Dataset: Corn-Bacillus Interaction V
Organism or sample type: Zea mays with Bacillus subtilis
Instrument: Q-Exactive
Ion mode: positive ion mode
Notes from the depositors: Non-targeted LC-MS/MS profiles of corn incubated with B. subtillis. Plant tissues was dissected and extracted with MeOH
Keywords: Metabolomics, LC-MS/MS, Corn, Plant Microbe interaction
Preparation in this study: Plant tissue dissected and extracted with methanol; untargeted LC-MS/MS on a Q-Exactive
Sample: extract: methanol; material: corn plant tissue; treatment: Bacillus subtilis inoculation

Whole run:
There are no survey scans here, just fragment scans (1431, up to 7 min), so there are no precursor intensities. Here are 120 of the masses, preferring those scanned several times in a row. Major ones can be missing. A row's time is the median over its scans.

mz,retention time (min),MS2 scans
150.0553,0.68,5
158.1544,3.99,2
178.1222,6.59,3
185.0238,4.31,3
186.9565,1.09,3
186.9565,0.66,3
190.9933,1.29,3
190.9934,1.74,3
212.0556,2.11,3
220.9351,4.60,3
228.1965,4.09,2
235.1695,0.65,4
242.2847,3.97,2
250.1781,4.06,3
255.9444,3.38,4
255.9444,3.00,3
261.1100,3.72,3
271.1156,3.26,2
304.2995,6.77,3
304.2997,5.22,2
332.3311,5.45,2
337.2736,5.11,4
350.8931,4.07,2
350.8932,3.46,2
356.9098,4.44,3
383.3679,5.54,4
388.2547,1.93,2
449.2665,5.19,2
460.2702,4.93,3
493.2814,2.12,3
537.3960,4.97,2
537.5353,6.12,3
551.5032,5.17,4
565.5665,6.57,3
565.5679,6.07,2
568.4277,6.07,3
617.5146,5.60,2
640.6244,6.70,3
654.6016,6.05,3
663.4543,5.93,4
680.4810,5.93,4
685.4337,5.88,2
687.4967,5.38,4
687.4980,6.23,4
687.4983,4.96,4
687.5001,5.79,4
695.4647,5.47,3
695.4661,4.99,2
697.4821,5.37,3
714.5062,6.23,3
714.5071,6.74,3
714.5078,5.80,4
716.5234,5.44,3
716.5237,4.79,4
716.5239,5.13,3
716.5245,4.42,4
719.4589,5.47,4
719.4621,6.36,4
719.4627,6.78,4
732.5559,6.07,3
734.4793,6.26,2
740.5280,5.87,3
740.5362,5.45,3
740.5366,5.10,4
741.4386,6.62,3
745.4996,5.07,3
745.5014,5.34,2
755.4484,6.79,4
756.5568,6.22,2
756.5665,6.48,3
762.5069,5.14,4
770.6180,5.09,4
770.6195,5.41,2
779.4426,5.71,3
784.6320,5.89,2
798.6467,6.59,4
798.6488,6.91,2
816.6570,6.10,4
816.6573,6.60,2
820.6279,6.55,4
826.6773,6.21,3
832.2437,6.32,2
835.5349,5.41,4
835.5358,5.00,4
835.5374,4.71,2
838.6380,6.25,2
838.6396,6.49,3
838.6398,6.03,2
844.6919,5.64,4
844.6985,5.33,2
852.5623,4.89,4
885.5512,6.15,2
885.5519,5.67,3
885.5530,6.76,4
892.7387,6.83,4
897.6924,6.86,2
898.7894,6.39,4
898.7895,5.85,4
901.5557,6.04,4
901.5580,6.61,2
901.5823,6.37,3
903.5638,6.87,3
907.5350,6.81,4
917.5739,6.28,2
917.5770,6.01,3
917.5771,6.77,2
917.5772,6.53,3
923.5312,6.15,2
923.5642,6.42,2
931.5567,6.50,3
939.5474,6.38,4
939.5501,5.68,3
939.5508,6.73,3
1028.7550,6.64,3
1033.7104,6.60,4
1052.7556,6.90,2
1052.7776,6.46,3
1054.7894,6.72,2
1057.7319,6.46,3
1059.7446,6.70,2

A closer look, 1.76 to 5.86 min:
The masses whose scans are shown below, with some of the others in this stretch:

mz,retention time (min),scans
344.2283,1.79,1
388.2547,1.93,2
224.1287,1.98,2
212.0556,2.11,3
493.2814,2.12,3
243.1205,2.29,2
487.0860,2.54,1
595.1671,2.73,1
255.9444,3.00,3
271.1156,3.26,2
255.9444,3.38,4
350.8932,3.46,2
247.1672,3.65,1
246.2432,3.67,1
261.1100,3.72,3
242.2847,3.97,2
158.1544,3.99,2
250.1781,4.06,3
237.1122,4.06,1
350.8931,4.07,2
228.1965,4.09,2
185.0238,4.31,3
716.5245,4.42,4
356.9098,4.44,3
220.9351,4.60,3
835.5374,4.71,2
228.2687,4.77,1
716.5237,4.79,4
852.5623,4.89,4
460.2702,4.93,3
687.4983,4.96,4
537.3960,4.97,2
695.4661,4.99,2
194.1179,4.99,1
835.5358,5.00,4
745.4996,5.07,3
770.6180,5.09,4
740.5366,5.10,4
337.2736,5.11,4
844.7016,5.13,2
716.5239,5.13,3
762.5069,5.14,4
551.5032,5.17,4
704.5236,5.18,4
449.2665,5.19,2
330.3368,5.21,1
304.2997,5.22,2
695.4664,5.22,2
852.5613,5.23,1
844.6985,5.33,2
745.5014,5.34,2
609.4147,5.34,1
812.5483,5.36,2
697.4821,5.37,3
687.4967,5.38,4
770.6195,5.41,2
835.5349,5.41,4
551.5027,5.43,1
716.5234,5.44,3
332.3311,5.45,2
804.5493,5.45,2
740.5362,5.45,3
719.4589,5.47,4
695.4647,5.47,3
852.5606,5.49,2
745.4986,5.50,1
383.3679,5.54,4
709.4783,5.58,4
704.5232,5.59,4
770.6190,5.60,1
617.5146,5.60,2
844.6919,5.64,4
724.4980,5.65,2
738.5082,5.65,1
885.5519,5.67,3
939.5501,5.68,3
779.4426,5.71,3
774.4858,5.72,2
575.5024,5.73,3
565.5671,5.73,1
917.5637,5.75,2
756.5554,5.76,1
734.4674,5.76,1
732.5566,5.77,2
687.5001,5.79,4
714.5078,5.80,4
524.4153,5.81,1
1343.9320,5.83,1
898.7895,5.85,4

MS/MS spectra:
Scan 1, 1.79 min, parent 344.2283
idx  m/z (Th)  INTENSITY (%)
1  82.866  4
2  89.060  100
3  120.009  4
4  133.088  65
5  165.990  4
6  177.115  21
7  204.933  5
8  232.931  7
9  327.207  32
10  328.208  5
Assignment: Ion formula C14H34NO8+; adduct and structure open. Class: Organooxygen compounds.

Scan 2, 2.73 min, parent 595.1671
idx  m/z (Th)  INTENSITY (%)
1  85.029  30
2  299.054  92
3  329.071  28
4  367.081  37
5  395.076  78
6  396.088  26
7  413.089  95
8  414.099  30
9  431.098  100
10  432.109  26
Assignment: Formula C27H30O15, ion [M+H]+. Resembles 2''-O-alpha-L-rhamnosylisoorietin (CC1OC(OC2C(c3c(O)cc4oc(-c5ccc(O)c(O)c5)cc(=O)c4c3O)OC(CO)C(O)C2O)C(O)C(O)C1O) but not peak for peak; possibly an isomer. (Phenylpropanoids and polyketides > Flavonoids)

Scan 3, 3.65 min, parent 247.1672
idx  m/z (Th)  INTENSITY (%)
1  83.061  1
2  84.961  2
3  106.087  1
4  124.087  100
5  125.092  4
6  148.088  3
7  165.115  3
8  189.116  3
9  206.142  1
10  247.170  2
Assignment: Ion formula C12H19N6+; adduct and structure open.

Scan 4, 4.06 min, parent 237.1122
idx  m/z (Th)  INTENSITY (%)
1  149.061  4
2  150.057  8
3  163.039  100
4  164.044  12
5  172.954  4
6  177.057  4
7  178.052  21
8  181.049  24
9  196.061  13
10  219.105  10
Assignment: C13H17O4+; most likely C13H16O4 as [M+H]+. No structure assigned.
Structure candidates for C13H16O4 [M+H]+, most likely first: 0.16 butyl (E)-3-(3,4-dihydroxyphenyl)prop-2-enoate, CCCCOC(=O)C=Cc1ccc(O)c(O)c1; 0.07 tert-butyl (E)-3-(3,4-dihydroxyphenyl)prop-2-enoate, CC(C)(C)OC(=O)C=Cc1ccc(O)c(O)c1; 0.03 2-methylpropyl 3-(3,4-dihydroxyphenyl)prop-2-enoate, CC(C)COC(=O)C=Cc1ccc(O)c(O)c1; 0.74 not listed

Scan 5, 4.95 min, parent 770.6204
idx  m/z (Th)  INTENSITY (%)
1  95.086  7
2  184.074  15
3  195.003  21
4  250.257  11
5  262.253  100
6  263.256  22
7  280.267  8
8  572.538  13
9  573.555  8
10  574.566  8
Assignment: C44H84NO9+; most likely C44H83NO9 as [M+H]+. No structure assigned. Class: Sphingolipids.

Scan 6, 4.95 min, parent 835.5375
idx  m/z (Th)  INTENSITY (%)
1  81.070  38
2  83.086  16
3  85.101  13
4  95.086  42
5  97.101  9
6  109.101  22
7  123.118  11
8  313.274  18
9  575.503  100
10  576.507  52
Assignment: Fragment formulas: 575.503 C37H67O4+, 95.086 C7H11+, 81.070 C6H9+. C43H80O13P+; most likely C43H79O13P as [M+H]+. No structure assigned. Class: Glycerophospholipids.

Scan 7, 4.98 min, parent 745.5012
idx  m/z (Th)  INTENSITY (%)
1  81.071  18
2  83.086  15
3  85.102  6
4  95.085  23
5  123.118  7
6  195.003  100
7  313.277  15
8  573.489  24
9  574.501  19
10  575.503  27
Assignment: C38H75NaO10P+; most likely C38H75O10P as [M+Na]+. No structure assigned. Class: Glycerophospholipids.

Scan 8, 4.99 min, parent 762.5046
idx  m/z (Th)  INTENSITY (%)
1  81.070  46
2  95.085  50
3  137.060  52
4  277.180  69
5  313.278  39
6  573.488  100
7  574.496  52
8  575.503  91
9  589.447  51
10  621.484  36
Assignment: The ion is best explained as C43H73NO8P+.

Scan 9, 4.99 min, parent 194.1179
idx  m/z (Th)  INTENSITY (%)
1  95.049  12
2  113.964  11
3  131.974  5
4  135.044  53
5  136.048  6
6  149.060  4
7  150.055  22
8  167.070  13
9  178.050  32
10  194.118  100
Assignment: Peaks explained: 150.055 C8H8NO2+, 149.060 C9H9O2+, 135.044 C8H7O2+, 95.049 C6H7O+. Ion formula C11H16NO2+; adduct and structure open.

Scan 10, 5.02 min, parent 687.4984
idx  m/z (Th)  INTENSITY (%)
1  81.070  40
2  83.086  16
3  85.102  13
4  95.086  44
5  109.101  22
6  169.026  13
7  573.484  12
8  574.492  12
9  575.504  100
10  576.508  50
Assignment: C38H72O8P+; most likely C38H71O8P as [M+H]+. No structure assigned. Class: Glycerophospholipids.

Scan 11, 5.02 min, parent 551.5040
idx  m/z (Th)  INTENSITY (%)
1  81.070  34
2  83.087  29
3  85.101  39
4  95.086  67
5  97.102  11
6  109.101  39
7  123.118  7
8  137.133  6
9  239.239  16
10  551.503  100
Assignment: Peaks explained: 109.101 C8H13+, 95.086 C7H11+. Ion formula C35H67O4+; adduct and structure open. Class: Glycerolipids.

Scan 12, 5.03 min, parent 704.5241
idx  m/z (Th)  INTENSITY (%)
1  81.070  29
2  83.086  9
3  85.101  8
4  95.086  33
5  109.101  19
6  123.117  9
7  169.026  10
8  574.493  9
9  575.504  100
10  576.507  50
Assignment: Ion formula C38H75NO8P+; adduct and structure open. Class: Glycerophospholipids.

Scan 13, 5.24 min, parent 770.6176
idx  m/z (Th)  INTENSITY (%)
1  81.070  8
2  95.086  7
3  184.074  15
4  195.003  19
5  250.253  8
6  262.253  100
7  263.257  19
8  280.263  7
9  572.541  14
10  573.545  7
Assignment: C44H84NO9+; most likely C44H83NO9 as [M+H]+. No structure assigned. Class: Sphingolipids.

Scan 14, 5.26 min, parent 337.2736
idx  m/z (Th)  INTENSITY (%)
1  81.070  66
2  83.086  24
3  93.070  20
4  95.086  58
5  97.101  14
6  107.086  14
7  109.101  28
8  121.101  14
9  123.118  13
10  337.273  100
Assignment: Ion formula C21H37O3+; adduct and structure open. Possibly formed in the source.

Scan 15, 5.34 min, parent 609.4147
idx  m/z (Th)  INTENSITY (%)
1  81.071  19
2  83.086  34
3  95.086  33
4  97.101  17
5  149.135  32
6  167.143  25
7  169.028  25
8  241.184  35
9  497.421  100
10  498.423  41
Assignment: C31H62O9P+; most likely C31H61O9P as [M+H]+. No structure assigned. Class: Glycerophospholipids.
Structure candidates for C31H61O9P [M+H]+, most likely first: 0.16 CCCCCCCCCCCCCCCC(=O)OCC(COP(=O)(O)OC)OC(=O)CCCCCCCCCCO (in silico); 0.03 CCCCCCCCCCCCCCCC(=O)OC(COC(=O)CCCCCCCCCCO)COP(=O)(O)OC (in silico); 0.81 not listed

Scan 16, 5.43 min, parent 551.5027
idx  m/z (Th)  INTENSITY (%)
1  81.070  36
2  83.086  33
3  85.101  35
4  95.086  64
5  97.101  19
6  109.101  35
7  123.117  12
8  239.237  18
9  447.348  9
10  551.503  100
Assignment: Ion formula C35H67O4+; adduct and structure open. Class: Glycerolipids.

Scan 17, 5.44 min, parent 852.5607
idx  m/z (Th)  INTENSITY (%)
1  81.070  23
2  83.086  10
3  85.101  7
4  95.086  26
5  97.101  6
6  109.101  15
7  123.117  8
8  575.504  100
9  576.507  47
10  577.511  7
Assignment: Assigned product ions: 575.504 C37H67O4+, 95.086 C7H11+, 81.070 C6H9+. Lipid: PI 34:2 (C43H79O13P, [M+NH4]+).

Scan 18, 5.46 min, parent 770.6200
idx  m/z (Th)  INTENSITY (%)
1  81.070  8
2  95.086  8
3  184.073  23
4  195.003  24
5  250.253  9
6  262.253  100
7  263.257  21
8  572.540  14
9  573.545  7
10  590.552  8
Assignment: C44H84NO9+; most likely C44H83NO9 as [M+H]+. No structure assigned. Class: Sphingolipids.

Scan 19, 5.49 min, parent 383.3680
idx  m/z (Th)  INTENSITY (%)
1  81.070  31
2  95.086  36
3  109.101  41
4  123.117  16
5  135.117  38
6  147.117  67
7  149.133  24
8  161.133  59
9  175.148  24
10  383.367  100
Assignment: Assigned product ions: 161.133 C12H17+, 147.117 C11H15+, 135.117 C10H15+, 109.101 C8H13+, 95.086 C7H11+, 81.070 C6H9+. Ion formula C28H47+; adduct and structure open. Class: Steroids and steroid derivatives.
Structure candidates, most likely first: 0.26 Campesterol, CC(C)C(C)CCC(C)C1CCC2C3CC=C4CC(O)CCC4(C)C3CCC12C as [M+H-H2O]+; 0.04 6alpha-hydroxycampestanol, CC(C)C(C)CCC(C)C1CCC2C3CC(O)C4CC(O)CCC4(C)C3CCC12C as [M+H-2H2O]+; 0.70 not listed

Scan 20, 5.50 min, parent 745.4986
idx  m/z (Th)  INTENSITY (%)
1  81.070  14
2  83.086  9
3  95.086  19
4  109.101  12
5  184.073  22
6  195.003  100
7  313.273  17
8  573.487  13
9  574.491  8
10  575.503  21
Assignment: Assigned product ions: 313.273 C19H37O3+, 195.003 C3H9NaO6P+, 95.086 C7H11+. C38H75NaO10P+; most likely C38H75O10P as [M+Na]+. No structure assigned. Class: Glycerophospholipids.

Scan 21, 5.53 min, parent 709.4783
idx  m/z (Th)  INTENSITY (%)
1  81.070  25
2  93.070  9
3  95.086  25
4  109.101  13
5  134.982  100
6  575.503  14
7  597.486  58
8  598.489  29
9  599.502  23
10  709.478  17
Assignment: Peaks explained: 599.502 C37H68NaO4+, 134.982 CH5NaO4P+, 109.101 C8H13+, 95.086 C7H11+, 93.070 C7H9+, 81.070 C6H9+. C38H71NaO8P+; most likely C38H71O8P as [M+Na]+. No structure assigned. Class: Glycerophospholipids.

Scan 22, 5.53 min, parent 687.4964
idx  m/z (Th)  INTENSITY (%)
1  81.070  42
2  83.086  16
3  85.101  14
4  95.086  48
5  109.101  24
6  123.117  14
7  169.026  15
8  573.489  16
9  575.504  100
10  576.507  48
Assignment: Fragments: 575.504 C37H67O4+, 95.086 C7H11+, 81.070 C6H9+. C38H72O8P+; most likely C38H71O8P as [M+H]+. No structure assigned. Class: Glycerophospholipids.

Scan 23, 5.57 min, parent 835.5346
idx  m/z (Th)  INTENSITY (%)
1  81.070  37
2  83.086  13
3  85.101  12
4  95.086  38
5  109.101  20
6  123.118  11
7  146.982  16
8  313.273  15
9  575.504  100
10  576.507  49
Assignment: Comes out with scan 17, and together they fit one molecule, C43H79O13P, as [M+NH4]+ there and [M+H]+ here. So this ion is probably C43H80O13P+.

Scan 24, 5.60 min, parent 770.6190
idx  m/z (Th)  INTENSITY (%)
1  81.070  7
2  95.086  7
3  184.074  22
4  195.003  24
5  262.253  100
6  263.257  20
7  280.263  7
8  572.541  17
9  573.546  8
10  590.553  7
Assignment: Fragment formulas: 572.541 C38H70NO2+, 262.253 C18H32N+. C44H84NO9+; most likely C44H83NO9 as [M+H]+. No structure assigned. Class: Sphingolipids.

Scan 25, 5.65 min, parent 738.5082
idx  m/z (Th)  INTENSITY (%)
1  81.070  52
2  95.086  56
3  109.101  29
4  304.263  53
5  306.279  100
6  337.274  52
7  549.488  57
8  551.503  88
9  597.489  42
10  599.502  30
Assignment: Fragment formulas: 551.503 C35H67O4+, 549.488 C35H65O4+, 306.279 C20H36NO+, 95.086 C7H11+. phosphatidylethanolamine; PE 36:5; C41H72NO8P; [M+H]+.

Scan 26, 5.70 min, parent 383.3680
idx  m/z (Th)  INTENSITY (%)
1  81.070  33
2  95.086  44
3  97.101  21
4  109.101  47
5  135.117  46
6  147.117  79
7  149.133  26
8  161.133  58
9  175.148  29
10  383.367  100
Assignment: Ion formula C28H47+; adduct and structure open. Class: Steroids and steroid derivatives.
Structure candidates, most likely first: 0.26 Campesterol, CC(C)C(C)CCC(C)C1CCC2C3CC=C4CC(O)CCC4(C)C3CCC12C as [M+H-H2O]+; 0.04 6alpha-hydroxycampestanol, CC(C)C(C)CCC(C)C1CCC2C3CC(O)C4CC(O)CCC4(C)C3CCC12C as [M+H-2H2O]+; 0.70 not listed

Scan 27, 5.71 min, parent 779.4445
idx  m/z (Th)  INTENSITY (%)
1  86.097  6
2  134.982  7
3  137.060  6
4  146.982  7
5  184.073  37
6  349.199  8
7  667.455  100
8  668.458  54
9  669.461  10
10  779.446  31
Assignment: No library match. No confident formula. Low-mass fragments fit 86.097 C5H12N+.

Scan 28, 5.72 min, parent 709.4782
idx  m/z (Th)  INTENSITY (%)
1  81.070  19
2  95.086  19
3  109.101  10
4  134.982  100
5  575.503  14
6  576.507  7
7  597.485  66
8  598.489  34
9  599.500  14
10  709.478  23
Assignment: Fragment formulas: 134.982 CH5NaO4P+, 81.070 C6H9+. C38H71NaO8P+; most likely C38H71O8P as [M+Na]+. No structure assigned. Class: Glycerophospholipids.

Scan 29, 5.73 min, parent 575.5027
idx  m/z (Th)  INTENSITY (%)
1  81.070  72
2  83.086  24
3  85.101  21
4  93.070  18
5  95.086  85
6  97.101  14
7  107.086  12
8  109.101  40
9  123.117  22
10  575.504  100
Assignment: Tentative composition C37H67O4+.

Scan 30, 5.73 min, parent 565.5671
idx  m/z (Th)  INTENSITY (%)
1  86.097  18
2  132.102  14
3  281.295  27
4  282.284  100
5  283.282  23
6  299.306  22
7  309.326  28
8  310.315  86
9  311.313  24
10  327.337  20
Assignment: Ion formula C36H73N2O2+; adduct and structure open. This scan alone may not settle the call. Much of the strong signal is not assigned to this ion.

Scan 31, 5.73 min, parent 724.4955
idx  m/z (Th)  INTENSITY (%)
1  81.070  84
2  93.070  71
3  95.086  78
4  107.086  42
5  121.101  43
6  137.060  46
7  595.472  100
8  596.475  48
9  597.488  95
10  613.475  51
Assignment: Assigned product ions: 597.488 C39H65O4+, 81.070 C6H9+. Tentative composition C40H71NO8P+.

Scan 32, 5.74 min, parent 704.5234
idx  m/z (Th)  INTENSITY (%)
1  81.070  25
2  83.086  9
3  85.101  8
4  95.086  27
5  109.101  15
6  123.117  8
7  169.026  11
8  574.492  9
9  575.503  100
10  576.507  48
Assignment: Ion formula C38H75NO8P+; adduct and structure open. Class: Glycerophospholipids.

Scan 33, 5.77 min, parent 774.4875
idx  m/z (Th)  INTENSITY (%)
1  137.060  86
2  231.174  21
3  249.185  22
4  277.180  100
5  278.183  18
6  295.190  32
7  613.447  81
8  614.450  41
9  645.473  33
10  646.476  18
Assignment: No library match. No confident formula.

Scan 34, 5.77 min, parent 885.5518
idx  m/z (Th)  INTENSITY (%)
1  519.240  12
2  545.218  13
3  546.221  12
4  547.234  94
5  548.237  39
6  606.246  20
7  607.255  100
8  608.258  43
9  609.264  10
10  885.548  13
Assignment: C55H73N4O6+; most likely C55H72N4O6 as [M+H]+. No structure assigned. Class: Tetrapyrroles and derivatives.

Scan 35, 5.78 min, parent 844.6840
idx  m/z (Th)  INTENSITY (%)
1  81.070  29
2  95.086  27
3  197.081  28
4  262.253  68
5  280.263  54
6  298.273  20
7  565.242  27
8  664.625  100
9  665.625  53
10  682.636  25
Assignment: Peaks explained: 665.625 C46H81O2+, 664.625 C42H82NO4+, 280.263 C18H34NO+, 262.253 C18H32N+, 197.081 C10H13O4+, 81.070 C6H9+. A weak lead: HexCer 42:1;O4, C48H93NO10, [M+H]+.

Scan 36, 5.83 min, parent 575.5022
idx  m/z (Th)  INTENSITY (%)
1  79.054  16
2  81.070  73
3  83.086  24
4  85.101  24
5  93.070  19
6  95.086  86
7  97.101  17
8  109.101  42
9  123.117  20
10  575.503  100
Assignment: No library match. Tentative formulas, best first: C37H67O4+ 0.80. Low-mass fragments fit 109.101 C8H13+, 95.086 C7H11+, 85.101 C6H13+, 83.086 C6H11+, 81.070 C6H9+.

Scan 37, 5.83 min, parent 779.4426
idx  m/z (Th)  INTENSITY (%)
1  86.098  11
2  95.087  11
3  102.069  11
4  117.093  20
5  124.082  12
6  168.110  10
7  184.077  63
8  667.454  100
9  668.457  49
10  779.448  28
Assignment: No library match. No confident formula.

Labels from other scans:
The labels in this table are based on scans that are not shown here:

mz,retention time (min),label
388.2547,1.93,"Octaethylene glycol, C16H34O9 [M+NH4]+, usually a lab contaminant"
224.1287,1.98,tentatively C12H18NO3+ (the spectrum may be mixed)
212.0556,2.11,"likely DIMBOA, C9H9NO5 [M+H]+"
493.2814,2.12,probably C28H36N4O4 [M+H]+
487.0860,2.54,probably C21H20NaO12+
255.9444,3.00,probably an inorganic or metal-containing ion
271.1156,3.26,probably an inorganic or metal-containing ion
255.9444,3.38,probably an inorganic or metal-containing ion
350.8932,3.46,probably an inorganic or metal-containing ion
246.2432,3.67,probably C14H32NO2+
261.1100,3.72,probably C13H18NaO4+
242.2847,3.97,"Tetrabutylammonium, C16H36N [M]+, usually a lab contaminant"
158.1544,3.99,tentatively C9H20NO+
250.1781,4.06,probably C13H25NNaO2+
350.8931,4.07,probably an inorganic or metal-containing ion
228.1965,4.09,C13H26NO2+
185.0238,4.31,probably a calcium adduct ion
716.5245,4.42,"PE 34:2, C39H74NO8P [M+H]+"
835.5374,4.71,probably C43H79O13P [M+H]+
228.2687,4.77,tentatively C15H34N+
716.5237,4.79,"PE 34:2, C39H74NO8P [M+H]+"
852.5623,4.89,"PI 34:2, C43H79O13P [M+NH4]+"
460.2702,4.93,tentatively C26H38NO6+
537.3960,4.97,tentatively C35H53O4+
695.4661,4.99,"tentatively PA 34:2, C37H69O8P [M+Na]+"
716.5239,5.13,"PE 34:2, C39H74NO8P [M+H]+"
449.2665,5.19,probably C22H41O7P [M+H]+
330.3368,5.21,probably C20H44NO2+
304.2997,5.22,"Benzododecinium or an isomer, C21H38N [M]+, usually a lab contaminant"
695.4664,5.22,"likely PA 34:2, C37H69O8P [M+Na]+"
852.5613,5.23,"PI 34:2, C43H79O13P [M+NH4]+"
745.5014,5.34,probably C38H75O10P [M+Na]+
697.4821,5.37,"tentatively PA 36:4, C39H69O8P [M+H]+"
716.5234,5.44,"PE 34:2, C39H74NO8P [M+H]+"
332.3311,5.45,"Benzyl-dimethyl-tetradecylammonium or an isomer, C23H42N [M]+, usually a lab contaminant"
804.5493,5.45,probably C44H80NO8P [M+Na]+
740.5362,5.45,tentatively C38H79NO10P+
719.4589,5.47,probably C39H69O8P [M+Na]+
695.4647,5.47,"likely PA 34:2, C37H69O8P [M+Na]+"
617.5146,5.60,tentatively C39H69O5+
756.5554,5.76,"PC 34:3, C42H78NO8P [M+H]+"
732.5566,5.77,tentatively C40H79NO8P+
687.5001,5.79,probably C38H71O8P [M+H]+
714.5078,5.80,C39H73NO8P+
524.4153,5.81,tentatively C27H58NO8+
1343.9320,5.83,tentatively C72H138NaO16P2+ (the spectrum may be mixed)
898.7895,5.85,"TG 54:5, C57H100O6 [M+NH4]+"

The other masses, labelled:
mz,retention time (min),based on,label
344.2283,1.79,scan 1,C14H34NO8+
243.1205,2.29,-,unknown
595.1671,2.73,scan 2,"tentatively 2''-O-alpha-L-rhamnosylisoorietin or an isomer, C27H30O15 [M+H]+"
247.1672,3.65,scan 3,C12H19N6+
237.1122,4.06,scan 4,probably C13H16O4 [M+H]+
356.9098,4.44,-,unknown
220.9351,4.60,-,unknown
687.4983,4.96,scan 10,probably C38H71O8P [M+H]+
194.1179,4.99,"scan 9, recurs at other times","C11H16NO2+ (perhaps background, or a peak's tail)"
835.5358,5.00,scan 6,probably C43H79O13P [M+H]+
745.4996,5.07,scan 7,probably C38H75O10P [M+Na]+
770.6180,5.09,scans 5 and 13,probably C44H83NO9 [M+H]+
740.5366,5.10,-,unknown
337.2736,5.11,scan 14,C21H37O3+
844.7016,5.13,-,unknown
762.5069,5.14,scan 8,C43H73NO8P+
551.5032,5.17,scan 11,C35H67O4+
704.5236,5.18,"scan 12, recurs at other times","C38H75NO8P+ (perhaps background, or a peak's tail)"
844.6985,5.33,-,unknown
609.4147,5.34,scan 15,probably C31H61O9P [M+H]+
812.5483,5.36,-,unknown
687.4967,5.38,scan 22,probably C38H71O8P [M+H]+
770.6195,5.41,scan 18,probably C44H83NO9 [M+H]+
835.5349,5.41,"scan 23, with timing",probably [M+H]+ of the molecule that gives 852.5606 (PI 34:2)
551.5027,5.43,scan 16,C35H67O4+
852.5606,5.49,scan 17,"PI 34:2, C43H79O13P [M+NH4]+"
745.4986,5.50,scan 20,probably C38H75O10P [M+Na]+
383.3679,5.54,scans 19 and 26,C28H47+
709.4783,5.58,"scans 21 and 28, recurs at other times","probably C38H71O8P [M+Na]+ (perhaps background, or a peak's tail)"
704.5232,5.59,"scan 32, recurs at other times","C38H75NO8P+ (perhaps background, or a peak's tail)"
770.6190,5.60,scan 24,probably C44H83NO9 [M+H]+
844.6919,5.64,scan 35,"tentatively HexCer 42:1;O4, C48H93NO10 [M+H]+"
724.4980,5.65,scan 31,tentatively C40H71NO8P+
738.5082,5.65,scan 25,"PE 36:5, C41H72NO8P [M+H]+"
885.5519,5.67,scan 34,probably C55H72N4O6 [M+H]+
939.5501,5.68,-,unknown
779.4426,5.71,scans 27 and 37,unknown
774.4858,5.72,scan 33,unknown
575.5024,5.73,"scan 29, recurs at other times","tentatively C37H67O4+ (perhaps background, or a peak's tail)"
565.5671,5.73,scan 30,probably C36H73N2O2+ (the spectrum may be mixed)
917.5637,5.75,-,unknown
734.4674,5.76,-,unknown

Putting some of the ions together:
- At 5.49 min, 2 masses probably come from one molecule, PI 34:2 (C43H79O13P): 852.5606 [M+NH4]+ and 835.5349 [M+H]+.